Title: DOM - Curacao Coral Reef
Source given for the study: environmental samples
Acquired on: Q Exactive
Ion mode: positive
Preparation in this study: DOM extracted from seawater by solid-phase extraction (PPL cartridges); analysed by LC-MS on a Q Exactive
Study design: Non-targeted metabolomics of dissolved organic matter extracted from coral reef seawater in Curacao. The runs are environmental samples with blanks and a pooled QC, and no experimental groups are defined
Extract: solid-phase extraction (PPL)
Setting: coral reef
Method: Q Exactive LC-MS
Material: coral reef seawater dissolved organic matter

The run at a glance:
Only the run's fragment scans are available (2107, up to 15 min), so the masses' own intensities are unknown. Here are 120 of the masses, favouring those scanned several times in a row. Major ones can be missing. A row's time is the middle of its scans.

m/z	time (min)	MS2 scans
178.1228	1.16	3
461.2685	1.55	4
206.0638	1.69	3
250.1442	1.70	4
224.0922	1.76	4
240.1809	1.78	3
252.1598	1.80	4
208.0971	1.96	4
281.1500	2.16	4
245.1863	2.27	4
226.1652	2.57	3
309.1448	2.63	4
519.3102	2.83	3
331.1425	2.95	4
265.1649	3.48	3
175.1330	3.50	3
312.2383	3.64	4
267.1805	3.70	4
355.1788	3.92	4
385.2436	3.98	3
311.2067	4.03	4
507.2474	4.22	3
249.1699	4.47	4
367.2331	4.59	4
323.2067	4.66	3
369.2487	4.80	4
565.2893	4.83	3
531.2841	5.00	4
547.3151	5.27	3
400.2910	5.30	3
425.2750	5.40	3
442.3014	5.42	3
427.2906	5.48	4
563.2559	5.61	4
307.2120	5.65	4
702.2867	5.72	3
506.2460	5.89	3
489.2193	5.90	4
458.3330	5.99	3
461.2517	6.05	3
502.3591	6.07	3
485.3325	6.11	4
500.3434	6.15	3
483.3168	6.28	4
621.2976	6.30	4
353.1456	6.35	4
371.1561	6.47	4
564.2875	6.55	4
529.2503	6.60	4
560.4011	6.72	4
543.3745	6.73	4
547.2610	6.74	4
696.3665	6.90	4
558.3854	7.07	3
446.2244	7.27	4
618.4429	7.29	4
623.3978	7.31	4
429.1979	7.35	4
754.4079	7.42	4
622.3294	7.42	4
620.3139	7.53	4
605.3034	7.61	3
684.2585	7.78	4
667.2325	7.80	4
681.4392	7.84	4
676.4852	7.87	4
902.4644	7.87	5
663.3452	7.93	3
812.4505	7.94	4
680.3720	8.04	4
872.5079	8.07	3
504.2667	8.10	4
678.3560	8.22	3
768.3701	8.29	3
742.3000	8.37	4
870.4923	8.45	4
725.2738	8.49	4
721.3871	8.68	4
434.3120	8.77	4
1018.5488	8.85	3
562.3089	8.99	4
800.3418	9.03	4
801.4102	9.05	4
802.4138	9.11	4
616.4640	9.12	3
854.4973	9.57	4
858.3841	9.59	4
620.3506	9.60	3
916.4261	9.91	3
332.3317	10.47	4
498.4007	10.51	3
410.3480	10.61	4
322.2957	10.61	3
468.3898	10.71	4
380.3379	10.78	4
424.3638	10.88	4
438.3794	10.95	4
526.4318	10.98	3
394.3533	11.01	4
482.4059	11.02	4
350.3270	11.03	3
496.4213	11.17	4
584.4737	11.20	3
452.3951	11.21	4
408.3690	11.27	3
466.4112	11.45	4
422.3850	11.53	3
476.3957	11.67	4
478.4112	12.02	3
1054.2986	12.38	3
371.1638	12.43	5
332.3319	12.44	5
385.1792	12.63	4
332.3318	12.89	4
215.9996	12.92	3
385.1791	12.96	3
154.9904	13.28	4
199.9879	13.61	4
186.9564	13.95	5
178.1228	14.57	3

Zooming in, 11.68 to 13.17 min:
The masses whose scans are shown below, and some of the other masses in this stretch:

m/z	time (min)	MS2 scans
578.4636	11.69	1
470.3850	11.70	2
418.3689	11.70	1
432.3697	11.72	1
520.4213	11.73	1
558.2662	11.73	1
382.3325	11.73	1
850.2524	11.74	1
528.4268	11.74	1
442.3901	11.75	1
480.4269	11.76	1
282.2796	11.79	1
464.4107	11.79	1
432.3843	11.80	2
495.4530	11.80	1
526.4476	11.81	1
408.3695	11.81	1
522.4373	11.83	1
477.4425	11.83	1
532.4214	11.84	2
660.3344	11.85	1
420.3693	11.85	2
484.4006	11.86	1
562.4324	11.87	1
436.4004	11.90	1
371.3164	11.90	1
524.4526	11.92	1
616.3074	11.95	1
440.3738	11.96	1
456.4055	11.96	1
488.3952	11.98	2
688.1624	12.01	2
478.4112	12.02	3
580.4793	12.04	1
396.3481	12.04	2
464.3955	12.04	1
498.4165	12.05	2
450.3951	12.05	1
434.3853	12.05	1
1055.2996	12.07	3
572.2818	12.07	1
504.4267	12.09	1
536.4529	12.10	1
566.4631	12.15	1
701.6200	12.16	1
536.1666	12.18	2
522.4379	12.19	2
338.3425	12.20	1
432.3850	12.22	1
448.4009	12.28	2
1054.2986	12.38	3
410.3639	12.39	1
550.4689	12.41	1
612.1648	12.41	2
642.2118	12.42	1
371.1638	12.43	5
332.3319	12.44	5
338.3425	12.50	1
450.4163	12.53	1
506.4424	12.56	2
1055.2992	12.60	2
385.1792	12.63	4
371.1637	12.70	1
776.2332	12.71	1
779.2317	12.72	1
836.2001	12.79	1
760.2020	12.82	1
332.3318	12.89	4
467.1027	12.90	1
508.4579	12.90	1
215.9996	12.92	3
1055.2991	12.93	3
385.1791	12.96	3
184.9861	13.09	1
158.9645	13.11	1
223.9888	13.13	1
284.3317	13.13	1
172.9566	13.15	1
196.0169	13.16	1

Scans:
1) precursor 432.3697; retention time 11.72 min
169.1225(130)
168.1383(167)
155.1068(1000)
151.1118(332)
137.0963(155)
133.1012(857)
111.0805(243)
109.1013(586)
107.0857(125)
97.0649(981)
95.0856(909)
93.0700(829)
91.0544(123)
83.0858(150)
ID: Ion formula probably C24H50NO5+. Another ion of the same compound would help confirm this.
Peak formulas, by exact mass: m/z 169.1225 C10H17O2+; m/z 168.1383 C10H18NO+; m/z 155.1068 C9H15O2+; m/z 151.1118 C10H15O+; m/z 137.0963 C9H13O+; m/z 133.1012 C10H13+; m/z 111.0805 C7H11O+; m/z 109.1013 C8H13+; m/z 107.0857 C8H11+; m/z 97.0649 C6H9O+; m/z 95.0856 C7H11+; m/z 93.0700 C7H9+; m/z 91.0544 C7H7+; m/z 83.0858 C6H11+

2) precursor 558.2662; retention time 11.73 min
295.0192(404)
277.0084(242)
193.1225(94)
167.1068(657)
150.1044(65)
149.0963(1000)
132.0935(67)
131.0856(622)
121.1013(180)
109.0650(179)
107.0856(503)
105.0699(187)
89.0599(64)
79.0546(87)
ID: Fragments with one fitting formula: 149.0963 C10H13O+, 131.0856 C10H11+, 121.1013 C9H13+, 109.0650 C7H9O+, 107.0856 C8H11+, 105.0699 C8H9+, 89.0599 C4H9O2+, 79.0546 C6H7+. Formula candidates: C25H40N3O11+ 0.11. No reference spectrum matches.

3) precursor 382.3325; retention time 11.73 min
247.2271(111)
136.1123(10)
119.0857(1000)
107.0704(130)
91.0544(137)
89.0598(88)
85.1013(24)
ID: Ion formula probably C23H44NO3+.
Peak formulas, by exact mass: m/z 247.2271 C14H31O3+; m/z 119.0857 C9H11+; m/z 107.0704 C4H11O3+; m/z 91.0544 C7H7+

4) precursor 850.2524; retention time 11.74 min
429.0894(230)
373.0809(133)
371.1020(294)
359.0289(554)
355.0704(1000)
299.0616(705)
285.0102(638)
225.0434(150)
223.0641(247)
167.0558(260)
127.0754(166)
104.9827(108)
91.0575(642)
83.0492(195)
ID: Reads as siloxane background ion.

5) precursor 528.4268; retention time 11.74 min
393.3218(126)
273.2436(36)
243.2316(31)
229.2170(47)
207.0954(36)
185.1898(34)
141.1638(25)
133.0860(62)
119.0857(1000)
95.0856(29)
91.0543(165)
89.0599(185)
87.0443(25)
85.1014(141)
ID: Ion formula probably C30H58NO6+.
Peak formulas, by exact mass: m/z 393.3218 C21H45O6+; m/z 229.2170 C14H29O2+; m/z 119.0857 C9H11+; m/z 91.0543 C7H7+; m/z 85.1014 C6H13+

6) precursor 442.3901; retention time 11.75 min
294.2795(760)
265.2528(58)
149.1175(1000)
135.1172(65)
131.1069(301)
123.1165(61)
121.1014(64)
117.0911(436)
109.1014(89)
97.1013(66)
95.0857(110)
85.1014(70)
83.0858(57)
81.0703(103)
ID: Ion formula probably C26H52NO4+.
Peak formulas, by exact mass: m/z 294.2795 C19H36NO+; m/z 265.2528 C18H33O+; m/z 149.1175 C7H17O3+; m/z 135.1172 C10H15+; m/z 131.1069 C7H15O2+; m/z 123.1165 C9H15+; m/z 121.1014 C9H13+; m/z 117.0911 C6H13O2+; m/z 109.1014 C8H13+; m/z 97.1013 C7H13+; m/z 95.0857 C7H11+; m/z 85.1014 C6H13+; m/z 83.0858 C6H11+; m/z 81.0703 C6H9+

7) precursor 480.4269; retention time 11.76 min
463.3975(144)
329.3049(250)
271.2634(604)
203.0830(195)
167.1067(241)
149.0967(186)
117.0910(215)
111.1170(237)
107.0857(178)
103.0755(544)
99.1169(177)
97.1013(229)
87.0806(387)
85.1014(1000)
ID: C26H58NO6+; most likely C26H54O6 as [M+NH4]+. No structure assigned.
Structure candidates for C26H54O6 [M+NH4]+, most likely first: 0.10 CCCCCCCCCCCCOCCOCC(C)OCC(C)OCC(C)OCC(C)O (in silico); 0.90 other
Peak formulas, by exact mass: m/z 167.1067 C10H15O2+; m/z 149.0967 C10H13O+; m/z 117.0910 C6H13O2+; m/z 111.1170 C8H15+; m/z 107.0857 C8H11+; m/z 103.0755 C5H11O2+; m/z 99.1169 C7H15+; m/z 97.1013 C7H13+; m/z 87.0806 C5H11O+; m/z 85.1014 C6H13+

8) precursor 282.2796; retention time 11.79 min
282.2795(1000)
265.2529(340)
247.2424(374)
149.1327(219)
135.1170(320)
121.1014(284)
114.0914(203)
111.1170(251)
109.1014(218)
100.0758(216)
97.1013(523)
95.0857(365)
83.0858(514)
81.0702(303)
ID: Ion formula C18H36NO+; adduct and structure open. Likely class: Fatty Acyls.
Peak formulas, by exact mass: m/z 282.2795 C18H36NO+ precursor; m/z 265.2529 C18H33O+ (loss of NH3); m/z 247.2424 C18H31+ (loss of H2O + NH3); m/z 149.1327 C11H17+; m/z 135.1170 C10H15+; m/z 121.1014 C9H13+; m/z 114.0914 C6H12NO+; m/z 111.1170 C8H15+; m/z 109.1014 C8H13+; m/z 100.0758 C5H10NO+; m/z 97.1013 C7H13+; m/z 95.0857 C7H11+; m/z 83.0858 C6H11+; m/z 81.0702 C6H9+

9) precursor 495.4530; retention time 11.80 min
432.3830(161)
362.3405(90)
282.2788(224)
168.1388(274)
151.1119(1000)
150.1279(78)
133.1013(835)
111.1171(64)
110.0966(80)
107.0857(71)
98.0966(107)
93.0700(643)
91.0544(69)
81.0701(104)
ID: Ion formula probably C30H59N2O3+. Another ion of the same compound would help confirm this.
Peak formulas, by exact mass: m/z 432.3830 C28H50NO2+; m/z 362.3405 C24H44NO+; m/z 282.2788 C18H36NO+; m/z 168.1388 C10H18NO+; m/z 151.1119 C10H15O+; m/z 150.1279 C10H16N+; m/z 133.1013 C10H13+; m/z 111.1171 C8H15+; m/z 110.0966 C7H12N+; m/z 107.0857 C8H11+; m/z 98.0966 C6H12N+; m/z 93.0700 C7H9+; m/z 91.0544 C7H7+; m/z 81.0701 C6H9+

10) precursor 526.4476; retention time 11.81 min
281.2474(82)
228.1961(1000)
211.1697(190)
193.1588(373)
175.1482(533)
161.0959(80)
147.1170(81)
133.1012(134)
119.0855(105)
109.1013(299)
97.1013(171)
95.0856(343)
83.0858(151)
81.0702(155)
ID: Level 4: C31H60NO5+.
Peak formulas, by exact mass: m/z 281.2474 C18H33O2+; m/z 228.1961 C13H26NO2+; m/z 211.1697 C13H23O2+; m/z 193.1588 C13H21O+; m/z 175.1482 C13H19+; m/z 161.0959 C11H13O+; m/z 147.1170 C11H15+; m/z 133.1012 C10H13+; m/z 119.0855 C9H11+; m/z 109.1013 C8H13+; m/z 97.1013 C7H13+; m/z 95.0856 C7H11+; m/z 83.0858 C6H11+; m/z 81.0702 C6H9+

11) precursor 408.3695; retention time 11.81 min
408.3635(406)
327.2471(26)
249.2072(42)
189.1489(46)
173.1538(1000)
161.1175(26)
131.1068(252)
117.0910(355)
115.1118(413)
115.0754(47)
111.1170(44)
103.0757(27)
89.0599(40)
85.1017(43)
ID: Fragments with one fitting formula: 173.1538 C10H21O2+, 131.1068 C7H15O2+, 117.0910 C6H13O2+, 115.1118 C7H15O+. No confident formula. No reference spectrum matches.

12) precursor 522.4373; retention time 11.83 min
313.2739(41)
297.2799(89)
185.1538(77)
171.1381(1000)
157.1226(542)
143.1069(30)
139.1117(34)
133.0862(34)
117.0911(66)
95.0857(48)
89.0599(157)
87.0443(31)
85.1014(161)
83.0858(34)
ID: C28H60NO7+; most likely C28H56O7 as [M+NH4]+. No structure assigned. This scan alone may not settle the call.
Peak formulas, by exact mass: m/z 185.1538 C11H21O2+; m/z 171.1381 C10H19O2+; m/z 157.1226 C9H17O2+; m/z 117.0911 C6H13O2+; m/z 95.0857 C7H11+; m/z 85.1014 C6H13+

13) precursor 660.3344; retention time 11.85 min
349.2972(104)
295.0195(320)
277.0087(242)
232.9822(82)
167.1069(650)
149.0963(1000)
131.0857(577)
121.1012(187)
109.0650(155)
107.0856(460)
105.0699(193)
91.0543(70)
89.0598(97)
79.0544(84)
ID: Fragments with one fitting formula: 149.0963 C10H13O+, 131.0857 C10H11+, 121.1012 C9H13+, 109.0650 C7H9O+, 107.0856 C8H11+, 105.0699 C8H9+, 91.0543 C7H7+, 89.0598 C4H9O2+, 79.0544 C6H7+. Formula candidates: C26H56NNaO14P+ 0.08. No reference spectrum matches.

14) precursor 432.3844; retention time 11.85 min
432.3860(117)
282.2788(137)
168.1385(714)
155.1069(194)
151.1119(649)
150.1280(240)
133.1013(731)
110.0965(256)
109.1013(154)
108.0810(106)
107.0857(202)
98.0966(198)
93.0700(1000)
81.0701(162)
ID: Ion formula C28H50NO2+; adduct and structure open.
Peak formulas, by exact mass: m/z 432.3860 C28H50NO2+ precursor; m/z 282.2788 C18H36NO+; m/z 168.1385 C10H18NO+; m/z 155.1069 C9H15O2+; m/z 151.1119 C10H15O+; m/z 150.1280 C10H16N+; m/z 133.1013 C10H13+; m/z 110.0965 C7H12N+; m/z 109.1013 C8H13+; m/z 108.0810 C7H10N+; m/z 107.0857 C8H11+; m/z 98.0966 C6H12N+; m/z 93.0700 C7H9+; m/z 81.0701 C6H9+

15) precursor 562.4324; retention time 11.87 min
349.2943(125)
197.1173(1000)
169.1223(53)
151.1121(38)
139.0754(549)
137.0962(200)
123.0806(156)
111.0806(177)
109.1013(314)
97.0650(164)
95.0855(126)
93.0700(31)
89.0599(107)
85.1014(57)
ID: Ion formula probably C30H60NO8+.
Peak formulas, by exact mass: m/z 349.2943 C19H41O5+; m/z 197.1173 C11H17O3+; m/z 169.1223 C10H17O2+; m/z 139.0754 C8H11O2+; m/z 137.0962 C9H13O+; m/z 123.0806 C8H11O+; m/z 111.0806 C7H11O+; m/z 109.1013 C8H13+; m/z 97.0650 C6H9O+; m/z 95.0855 C7H11+; m/z 85.1014 C6H13+

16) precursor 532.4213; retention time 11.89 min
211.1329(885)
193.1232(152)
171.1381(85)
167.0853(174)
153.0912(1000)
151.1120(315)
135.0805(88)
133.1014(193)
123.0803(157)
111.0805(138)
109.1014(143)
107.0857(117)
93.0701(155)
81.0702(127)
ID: C29H58NO7+; most likely C29H54O7 as [M+NH4]+. No structure assigned.
Peak formulas, by exact mass: m/z 211.1329 C12H19O3+; m/z 193.1232 C12H17O2+; m/z 171.1381 C10H19O2+; m/z 167.0853 C13H11+; m/z 153.0912 C9H13O2+; m/z 151.1120 C10H15O+; m/z 135.0805 C9H11O+; m/z 133.1014 C10H13+; m/z 123.0803 C8H11O+; m/z 111.0805 C7H11O+; m/z 109.1014 C8H13+; m/z 107.0857 C8H11+; m/z 93.0701 C7H9+; m/z 81.0702 C6H9+

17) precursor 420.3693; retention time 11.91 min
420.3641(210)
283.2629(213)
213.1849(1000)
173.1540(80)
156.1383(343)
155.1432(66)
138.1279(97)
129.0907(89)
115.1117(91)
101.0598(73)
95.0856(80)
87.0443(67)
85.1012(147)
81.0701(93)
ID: Ion formula probably C23H50NO5+.
Peak formulas, by exact mass: m/z 420.3641 C23H50NO5+ precursor; m/z 213.1849 C13H25O2+; m/z 173.1540 C10H21O2+; m/z 156.1383 C9H18NO+; m/z 155.1432 C10H19O+; m/z 129.0907 C7H13O2+; m/z 115.1117 C7H15O+; m/z 101.0598 C5H9O2+; m/z 95.0856 C7H11+; m/z 87.0443 C4H7O2+; m/z 85.1012 C6H13+; m/z 81.0701 C6H9+

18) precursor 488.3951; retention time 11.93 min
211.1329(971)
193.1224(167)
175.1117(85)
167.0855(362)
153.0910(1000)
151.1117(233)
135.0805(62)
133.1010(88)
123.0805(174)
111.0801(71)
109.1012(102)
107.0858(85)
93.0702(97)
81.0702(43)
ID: Ion formula C27H54NO6+; adduct and structure open.
Peak formulas, by exact mass: m/z 211.1329 C12H19O3+; m/z 193.1224 C12H17O2+; m/z 175.1117 C12H15O+; m/z 167.0855 C13H11+; m/z 153.0910 C9H13O2+; m/z 151.1117 C10H15O+; m/z 135.0805 C9H11O+; m/z 133.1010 C10H13+; m/z 123.0805 C8H11O+; m/z 111.0801 C7H11O+; m/z 109.1012 C8H13+; m/z 107.0858 C8H11+; m/z 93.0702 C7H9+; m/z 81.0702 C6H9+

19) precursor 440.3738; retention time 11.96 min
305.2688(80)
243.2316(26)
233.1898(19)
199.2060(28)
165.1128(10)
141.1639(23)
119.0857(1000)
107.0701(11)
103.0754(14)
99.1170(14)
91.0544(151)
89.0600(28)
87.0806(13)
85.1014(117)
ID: Ion formula C26H50NO4+; adduct and structure open. Likely class: Benzene and substituted derivatives.
Peak formulas, by exact mass: m/z 305.2688 C17H37O4+; m/z 119.0857 C9H11+; m/z 91.0544 C7H7+; m/z 85.1014 C6H13+

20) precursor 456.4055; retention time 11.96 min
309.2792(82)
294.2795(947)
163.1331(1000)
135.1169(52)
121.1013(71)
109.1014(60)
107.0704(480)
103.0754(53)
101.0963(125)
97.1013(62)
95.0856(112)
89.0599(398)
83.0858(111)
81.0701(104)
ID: Ion formula probably C27H54NO4+.
Peak formulas, by exact mass: m/z 309.2792 C20H37O2+; m/z 294.2795 C19H36NO+; m/z 163.1331 C8H19O3+; m/z 135.1169 C10H15+; m/z 121.1013 C9H13+; m/z 109.1014 C8H13+; m/z 107.0704 C4H11O3+; m/z 103.0754 C5H11O2+; m/z 101.0963 C6H13O+; m/z 97.1013 C7H13+; m/z 95.0856 C7H11+; m/z 83.0858 C6H11+; m/z 81.0701 C6H9+

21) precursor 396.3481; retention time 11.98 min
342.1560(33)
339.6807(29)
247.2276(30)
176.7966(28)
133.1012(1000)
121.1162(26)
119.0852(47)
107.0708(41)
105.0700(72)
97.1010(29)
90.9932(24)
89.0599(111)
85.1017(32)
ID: Ion formula probably C24H46NO3+.
Peak formulas, by exact mass: m/z 133.1012 C10H13+; m/z 119.0852 C9H11+; m/z 107.0708 C4H11O3+; m/z 105.0700 C8H9+

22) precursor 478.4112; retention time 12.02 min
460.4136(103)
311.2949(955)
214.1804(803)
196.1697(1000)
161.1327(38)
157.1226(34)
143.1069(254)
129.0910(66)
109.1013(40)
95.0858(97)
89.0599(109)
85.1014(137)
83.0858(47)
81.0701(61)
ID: Ion formula C26H56NO6+; adduct and structure open.
Peak formulas, by exact mass: m/z 214.1804 C12H24NO2+; m/z 196.1697 C12H22NO+; m/z 143.1069 C8H15O2+; m/z 129.0910 C7H13O2+; m/z 109.1013 C8H13+; m/z 95.0858 C7H11+; m/z 85.1014 C6H13+; m/z 83.0858 C6H11+; m/z 81.0701 C6H9+

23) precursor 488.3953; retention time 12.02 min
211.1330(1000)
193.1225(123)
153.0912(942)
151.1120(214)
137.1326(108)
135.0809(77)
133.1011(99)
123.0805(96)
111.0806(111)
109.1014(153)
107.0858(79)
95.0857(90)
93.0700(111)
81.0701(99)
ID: Ion formula C27H54NO6+; adduct and structure open.
Peak formulas, by exact mass: m/z 211.1330 C12H19O3+; m/z 193.1225 C12H17O2+; m/z 153.0912 C9H13O2+; m/z 151.1120 C10H15O+; m/z 137.1326 C10H17+; m/z 135.0809 C9H11O+; m/z 133.1011 C10H13+; m/z 123.0805 C8H11O+; m/z 111.0806 C7H11O+; m/z 109.1014 C8H13+; m/z 107.0858 C8H11+; m/z 95.0857 C7H11+; m/z 93.0700 C7H9+; m/z 81.0701 C6H9+

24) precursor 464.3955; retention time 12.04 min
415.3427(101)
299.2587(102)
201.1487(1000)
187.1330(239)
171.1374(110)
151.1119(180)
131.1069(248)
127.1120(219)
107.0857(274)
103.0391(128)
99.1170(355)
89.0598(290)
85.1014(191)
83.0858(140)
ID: Formula candidates: C25H54NO6+ 0.89. The first would be C25H50O6 as [M+NH4]+. Under C25H54NO6+: fragment formulas: 415.3427 C24H47O5+, 201.1487 C11H21O3+, 187.1330 C10H19O3+, 171.1374 C10H19O2+, 151.1119 C10H15O+, 131.1069 C7H15O2+, 127.1120 C8H15O+, 107.0857 C8H11+, 103.0391 C4H7O3+, 99.1170 C7H15+, 85.1014 C6H13+, 83.0858 C6H11+. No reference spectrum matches.

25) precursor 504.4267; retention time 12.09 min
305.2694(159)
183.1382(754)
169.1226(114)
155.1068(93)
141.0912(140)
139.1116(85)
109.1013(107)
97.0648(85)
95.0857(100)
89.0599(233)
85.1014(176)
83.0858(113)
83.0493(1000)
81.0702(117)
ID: C28H58NO6+; most likely C28H54O6 as [M+NH4]+. No structure assigned.
Peak formulas, by exact mass: m/z 305.2694 C17H37O4+; m/z 183.1382 C11H19O2+; m/z 169.1226 C10H17O2+; m/z 155.1068 C9H15O2+; m/z 141.0912 C8H13O2+; m/z 139.1116 C9H15O+; m/z 109.1013 C8H13+; m/z 97.0648 C6H9O+; m/z 95.0857 C7H11+; m/z 85.1014 C6H13+; m/z 83.0858 C6H11+; m/z 83.0493 C5H7O+; m/z 81.0702 C6H9+

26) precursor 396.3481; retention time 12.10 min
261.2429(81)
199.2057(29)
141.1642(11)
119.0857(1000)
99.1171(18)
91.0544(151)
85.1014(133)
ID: Ion formula C24H46NO3+; adduct and structure open.
Peak formulas, by exact mass: m/z 261.2429 C15H33O3+; m/z 119.0857 C9H11+; m/z 91.0544 C7H7+; m/z 85.1014 C6H13+

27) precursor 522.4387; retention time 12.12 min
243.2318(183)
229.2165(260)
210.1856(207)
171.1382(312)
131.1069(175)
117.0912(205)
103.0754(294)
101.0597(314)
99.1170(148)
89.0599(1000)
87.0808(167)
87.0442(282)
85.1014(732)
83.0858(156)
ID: Ion formula C28H60NO7+; adduct and structure open.
Peak formulas, by exact mass: m/z 243.2318 C15H31O2+; m/z 229.2165 C14H29O2+; m/z 210.1856 C13H24NO+; m/z 171.1382 C10H19O2+; m/z 131.1069 C7H15O2+; m/z 117.0912 C6H13O2+; m/z 103.0754 C5H11O2+; m/z 101.0597 C5H9O2+; m/z 99.1170 C7H15+; m/z 87.0808 C5H11O+; m/z 87.0442 C4H7O2+; m/z 85.1014 C6H13+; m/z 83.0858 C6H11+

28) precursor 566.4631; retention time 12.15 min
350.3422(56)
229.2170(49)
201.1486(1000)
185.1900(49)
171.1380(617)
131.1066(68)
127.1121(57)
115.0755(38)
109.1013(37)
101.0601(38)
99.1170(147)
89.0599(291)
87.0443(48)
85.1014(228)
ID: Formula candidates: C30H64NO8+ 0.61. The first would be C30H60O8 as [M+NH4]+. Under C30H64NO8+: fragments: 229.2170 C14H29O2+, 201.1486 C11H21O3+, 185.1900 C12H25O+, 171.1380 C10H19O2+, 131.1066 C7H15O2+, 127.1121 C8H15O+, 99.1170 C7H15+, 87.0443 C4H7O2+, 85.1014 C6H13+. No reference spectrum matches.

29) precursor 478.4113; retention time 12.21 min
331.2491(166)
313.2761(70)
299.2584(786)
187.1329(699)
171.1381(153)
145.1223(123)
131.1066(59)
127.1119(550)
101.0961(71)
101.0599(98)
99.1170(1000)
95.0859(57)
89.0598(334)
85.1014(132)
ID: C26H56NO6+; most likely C26H52O6 as [M+NH4]+. No structure assigned.
Peak formulas, by exact mass: m/z 187.1329 C10H19O3+; m/z 171.1381 C10H19O2+; m/z 145.1223 C8H17O2+; m/z 131.1066 C7H15O2+; m/z 127.1119 C8H15O+; m/z 101.0961 C6H13O+; m/z 101.0599 C5H9O2+; m/z 99.1170 C7H15+; m/z 95.0859 C7H11+; m/z 85.1014 C6H13+

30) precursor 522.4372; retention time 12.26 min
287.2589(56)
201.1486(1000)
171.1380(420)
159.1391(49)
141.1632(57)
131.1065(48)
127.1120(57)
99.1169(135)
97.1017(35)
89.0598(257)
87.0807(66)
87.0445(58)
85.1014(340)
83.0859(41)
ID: C28H60NO7+; most likely C28H56O7 as [M+NH4]+. No structure assigned.
Peak formulas, by exact mass: m/z 287.2589 C17H35O3+; m/z 201.1486 C11H21O3+; m/z 171.1380 C10H19O2+; m/z 159.1391 C9H19O2+; m/z 141.1632 C10H21+; m/z 131.1065 C7H15O2+; m/z 127.1120 C8H15O+; m/z 99.1169 C7H15+; m/z 87.0807 C5H11O+; m/z 87.0445 C4H7O2+; m/z 85.1014 C6H13+; m/z 83.0859 C6H11+

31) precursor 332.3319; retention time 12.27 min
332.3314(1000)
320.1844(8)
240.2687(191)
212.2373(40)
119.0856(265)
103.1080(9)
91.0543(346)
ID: Ion formula probably C23H42N+.
Peak formulas, by exact mass: m/z 332.3314 C23H42N+ precursor; m/z 240.2687 C16H34N+ (loss of C7H8); m/z 212.2373 C14H30N+; m/z 119.0856 C9H11+; m/z 91.0543 C7H7+

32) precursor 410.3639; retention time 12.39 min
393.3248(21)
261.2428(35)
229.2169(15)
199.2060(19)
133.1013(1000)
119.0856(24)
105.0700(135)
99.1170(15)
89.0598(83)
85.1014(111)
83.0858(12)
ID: C25H48NO3+; most likely C25H44O3 as [M+NH4]+. No structure assigned.
Peak formulas, by exact mass: m/z 133.1013 C10H13+; m/z 105.0700 C8H9+; m/z 85.1014 C6H13+

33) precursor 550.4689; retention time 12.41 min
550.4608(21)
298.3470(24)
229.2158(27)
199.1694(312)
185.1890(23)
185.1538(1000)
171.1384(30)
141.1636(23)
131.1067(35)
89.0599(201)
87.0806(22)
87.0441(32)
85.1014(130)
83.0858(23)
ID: C30H64NO7+; most likely C30H60O7 as [M+NH4]+. No structure assigned.
Structure candidates for C30H60O7 [M+NH4]+, most likely first: 0.13 CCCCCCCCCCOCCOCCOCCOCCOCCOC(=O)CCCCCCCCC; 0.09 CCCCCCCCCCCOCCOCCOCCOCCOCCOC(=O)CCCCCCCC (in silico); 0.78 other
Peak formulas, by exact mass: m/z 199.1694 C12H23O2+; m/z 185.1538 C11H21O2+; m/z 85.1014 C6H13+

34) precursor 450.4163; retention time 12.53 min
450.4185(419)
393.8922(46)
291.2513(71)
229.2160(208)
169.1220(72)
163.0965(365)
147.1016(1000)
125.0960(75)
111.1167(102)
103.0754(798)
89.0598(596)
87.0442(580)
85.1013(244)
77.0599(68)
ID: Fragments with one fitting formula: 147.1016 C7H15O3+, 125.0960 C8H13O+, 111.1167 C8H15+, 103.0754 C5H11O2+, 89.0598 C4H9O2+, 87.0442 C4H7O2+, 85.1013 C6H13+, 77.0599 C3H9O2+. Often a marker: 89.0598 (polyethylene glycol unit); isomers are possible. No confident formula. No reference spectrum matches.

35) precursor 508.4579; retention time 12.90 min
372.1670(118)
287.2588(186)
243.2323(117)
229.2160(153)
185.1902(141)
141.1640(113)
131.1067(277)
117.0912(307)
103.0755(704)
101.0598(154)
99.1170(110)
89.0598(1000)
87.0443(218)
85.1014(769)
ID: Fragments with one fitting formula: 141.1640 C10H21+, 131.1067 C7H15O2+, 117.0912 C6H13O2+, 103.0755 C5H11O2+, 101.0598 C5H9O2+, 99.1170 C7H15+, 89.0598 C4H9O2+, 87.0443 C4H7O2+, 85.1014 C6H13+. Often a marker: 89.0598 (polyethylene glycol unit); isomers are possible. No confident formula. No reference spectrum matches.

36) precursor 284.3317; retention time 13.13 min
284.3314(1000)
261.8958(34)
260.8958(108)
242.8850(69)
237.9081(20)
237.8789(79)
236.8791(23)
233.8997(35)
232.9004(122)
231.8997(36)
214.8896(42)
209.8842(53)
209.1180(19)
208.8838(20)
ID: Ion formula probably C19H42N+. The call may need more than this one scan.

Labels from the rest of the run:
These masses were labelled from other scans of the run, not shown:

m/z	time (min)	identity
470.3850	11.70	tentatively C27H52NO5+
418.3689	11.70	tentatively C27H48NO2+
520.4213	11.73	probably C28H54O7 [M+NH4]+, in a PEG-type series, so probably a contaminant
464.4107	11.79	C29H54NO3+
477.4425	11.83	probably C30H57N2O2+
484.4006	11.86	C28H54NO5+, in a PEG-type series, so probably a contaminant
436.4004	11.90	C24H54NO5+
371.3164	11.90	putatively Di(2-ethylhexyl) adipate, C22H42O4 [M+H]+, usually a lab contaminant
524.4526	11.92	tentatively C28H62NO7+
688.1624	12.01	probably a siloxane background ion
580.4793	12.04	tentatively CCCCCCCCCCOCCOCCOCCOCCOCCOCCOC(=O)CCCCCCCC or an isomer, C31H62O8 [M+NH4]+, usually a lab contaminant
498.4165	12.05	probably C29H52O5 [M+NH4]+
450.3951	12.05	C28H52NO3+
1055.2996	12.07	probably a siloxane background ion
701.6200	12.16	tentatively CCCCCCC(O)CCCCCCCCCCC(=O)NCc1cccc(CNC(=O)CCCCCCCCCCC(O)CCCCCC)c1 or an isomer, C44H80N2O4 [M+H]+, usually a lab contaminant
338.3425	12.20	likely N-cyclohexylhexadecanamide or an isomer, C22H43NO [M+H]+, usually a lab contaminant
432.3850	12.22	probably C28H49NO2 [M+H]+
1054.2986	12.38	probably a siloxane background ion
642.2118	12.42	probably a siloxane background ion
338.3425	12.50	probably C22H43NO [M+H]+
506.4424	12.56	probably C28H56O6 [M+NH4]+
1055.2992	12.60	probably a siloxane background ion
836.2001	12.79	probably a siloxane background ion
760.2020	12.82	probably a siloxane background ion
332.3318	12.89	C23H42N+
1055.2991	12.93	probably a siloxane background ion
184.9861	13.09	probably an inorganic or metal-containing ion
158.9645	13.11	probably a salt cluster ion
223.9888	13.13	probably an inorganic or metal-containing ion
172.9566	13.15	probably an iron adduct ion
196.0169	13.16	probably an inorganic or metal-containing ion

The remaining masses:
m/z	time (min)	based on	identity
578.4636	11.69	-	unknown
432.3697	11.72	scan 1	tentatively C24H50NO5+, in a PEG-type series, so probably a contaminant
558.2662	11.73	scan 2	unknown
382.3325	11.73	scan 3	tentatively C23H44NO3+
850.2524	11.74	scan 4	probably a siloxane background ion
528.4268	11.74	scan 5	tentatively C30H58NO6+, in a PEG-type series, so probably a contaminant
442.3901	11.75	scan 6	tentatively C26H52NO4+
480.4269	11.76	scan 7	probably C26H54O6 [M+NH4]+
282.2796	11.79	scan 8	C18H36NO+
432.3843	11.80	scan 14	C28H50NO2+
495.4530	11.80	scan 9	tentatively C30H59N2O3+
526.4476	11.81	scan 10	C31H60NO5+
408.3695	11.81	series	probably a PEG-type polymer or detergent, in a series with steps of C2H4O
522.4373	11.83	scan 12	probably C28H56O7 [M+NH4]+, in a PEG-type series, so probably a contaminant
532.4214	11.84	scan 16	probably C29H54O7 [M+NH4]+
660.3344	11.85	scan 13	unknown
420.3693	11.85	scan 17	tentatively C23H50NO5+
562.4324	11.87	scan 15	tentatively C30H60NO8+
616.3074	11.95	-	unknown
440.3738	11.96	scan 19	C26H50NO4+, in a PEG-type series, so probably a contaminant
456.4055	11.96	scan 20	tentatively C27H54NO4+
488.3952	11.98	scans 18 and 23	C27H54NO6+
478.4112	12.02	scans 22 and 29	probably C26H52O6 [M+NH4]+, in a PEG-type series, so probably a contaminant
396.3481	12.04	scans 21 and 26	tentatively C24H46NO3+, in a PEG-type series, so probably a contaminant
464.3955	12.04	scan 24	unknown
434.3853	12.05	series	probably a PEG-type polymer or detergent, in a series with steps of C2H4O
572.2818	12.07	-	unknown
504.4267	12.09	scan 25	probably C28H54O6 [M+NH4]+
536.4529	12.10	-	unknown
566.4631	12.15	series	probably a PEG-type polymer or detergent, in a series with steps of C2H4O
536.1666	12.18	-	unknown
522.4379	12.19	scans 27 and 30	probably C28H56O7 [M+NH4]+, in a PEG-type series, so probably a contaminant
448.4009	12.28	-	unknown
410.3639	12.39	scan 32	probably C25H44O3 [M+NH4]+
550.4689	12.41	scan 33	probably C30H60O7 [M+NH4]+
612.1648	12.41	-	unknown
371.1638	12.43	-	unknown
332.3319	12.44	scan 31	tentatively C23H42N+
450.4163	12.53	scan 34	unknown
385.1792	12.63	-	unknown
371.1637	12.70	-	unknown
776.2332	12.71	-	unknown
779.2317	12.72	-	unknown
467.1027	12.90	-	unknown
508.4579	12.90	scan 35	unknown
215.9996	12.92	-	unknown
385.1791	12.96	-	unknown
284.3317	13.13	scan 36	tentatively C19H42N+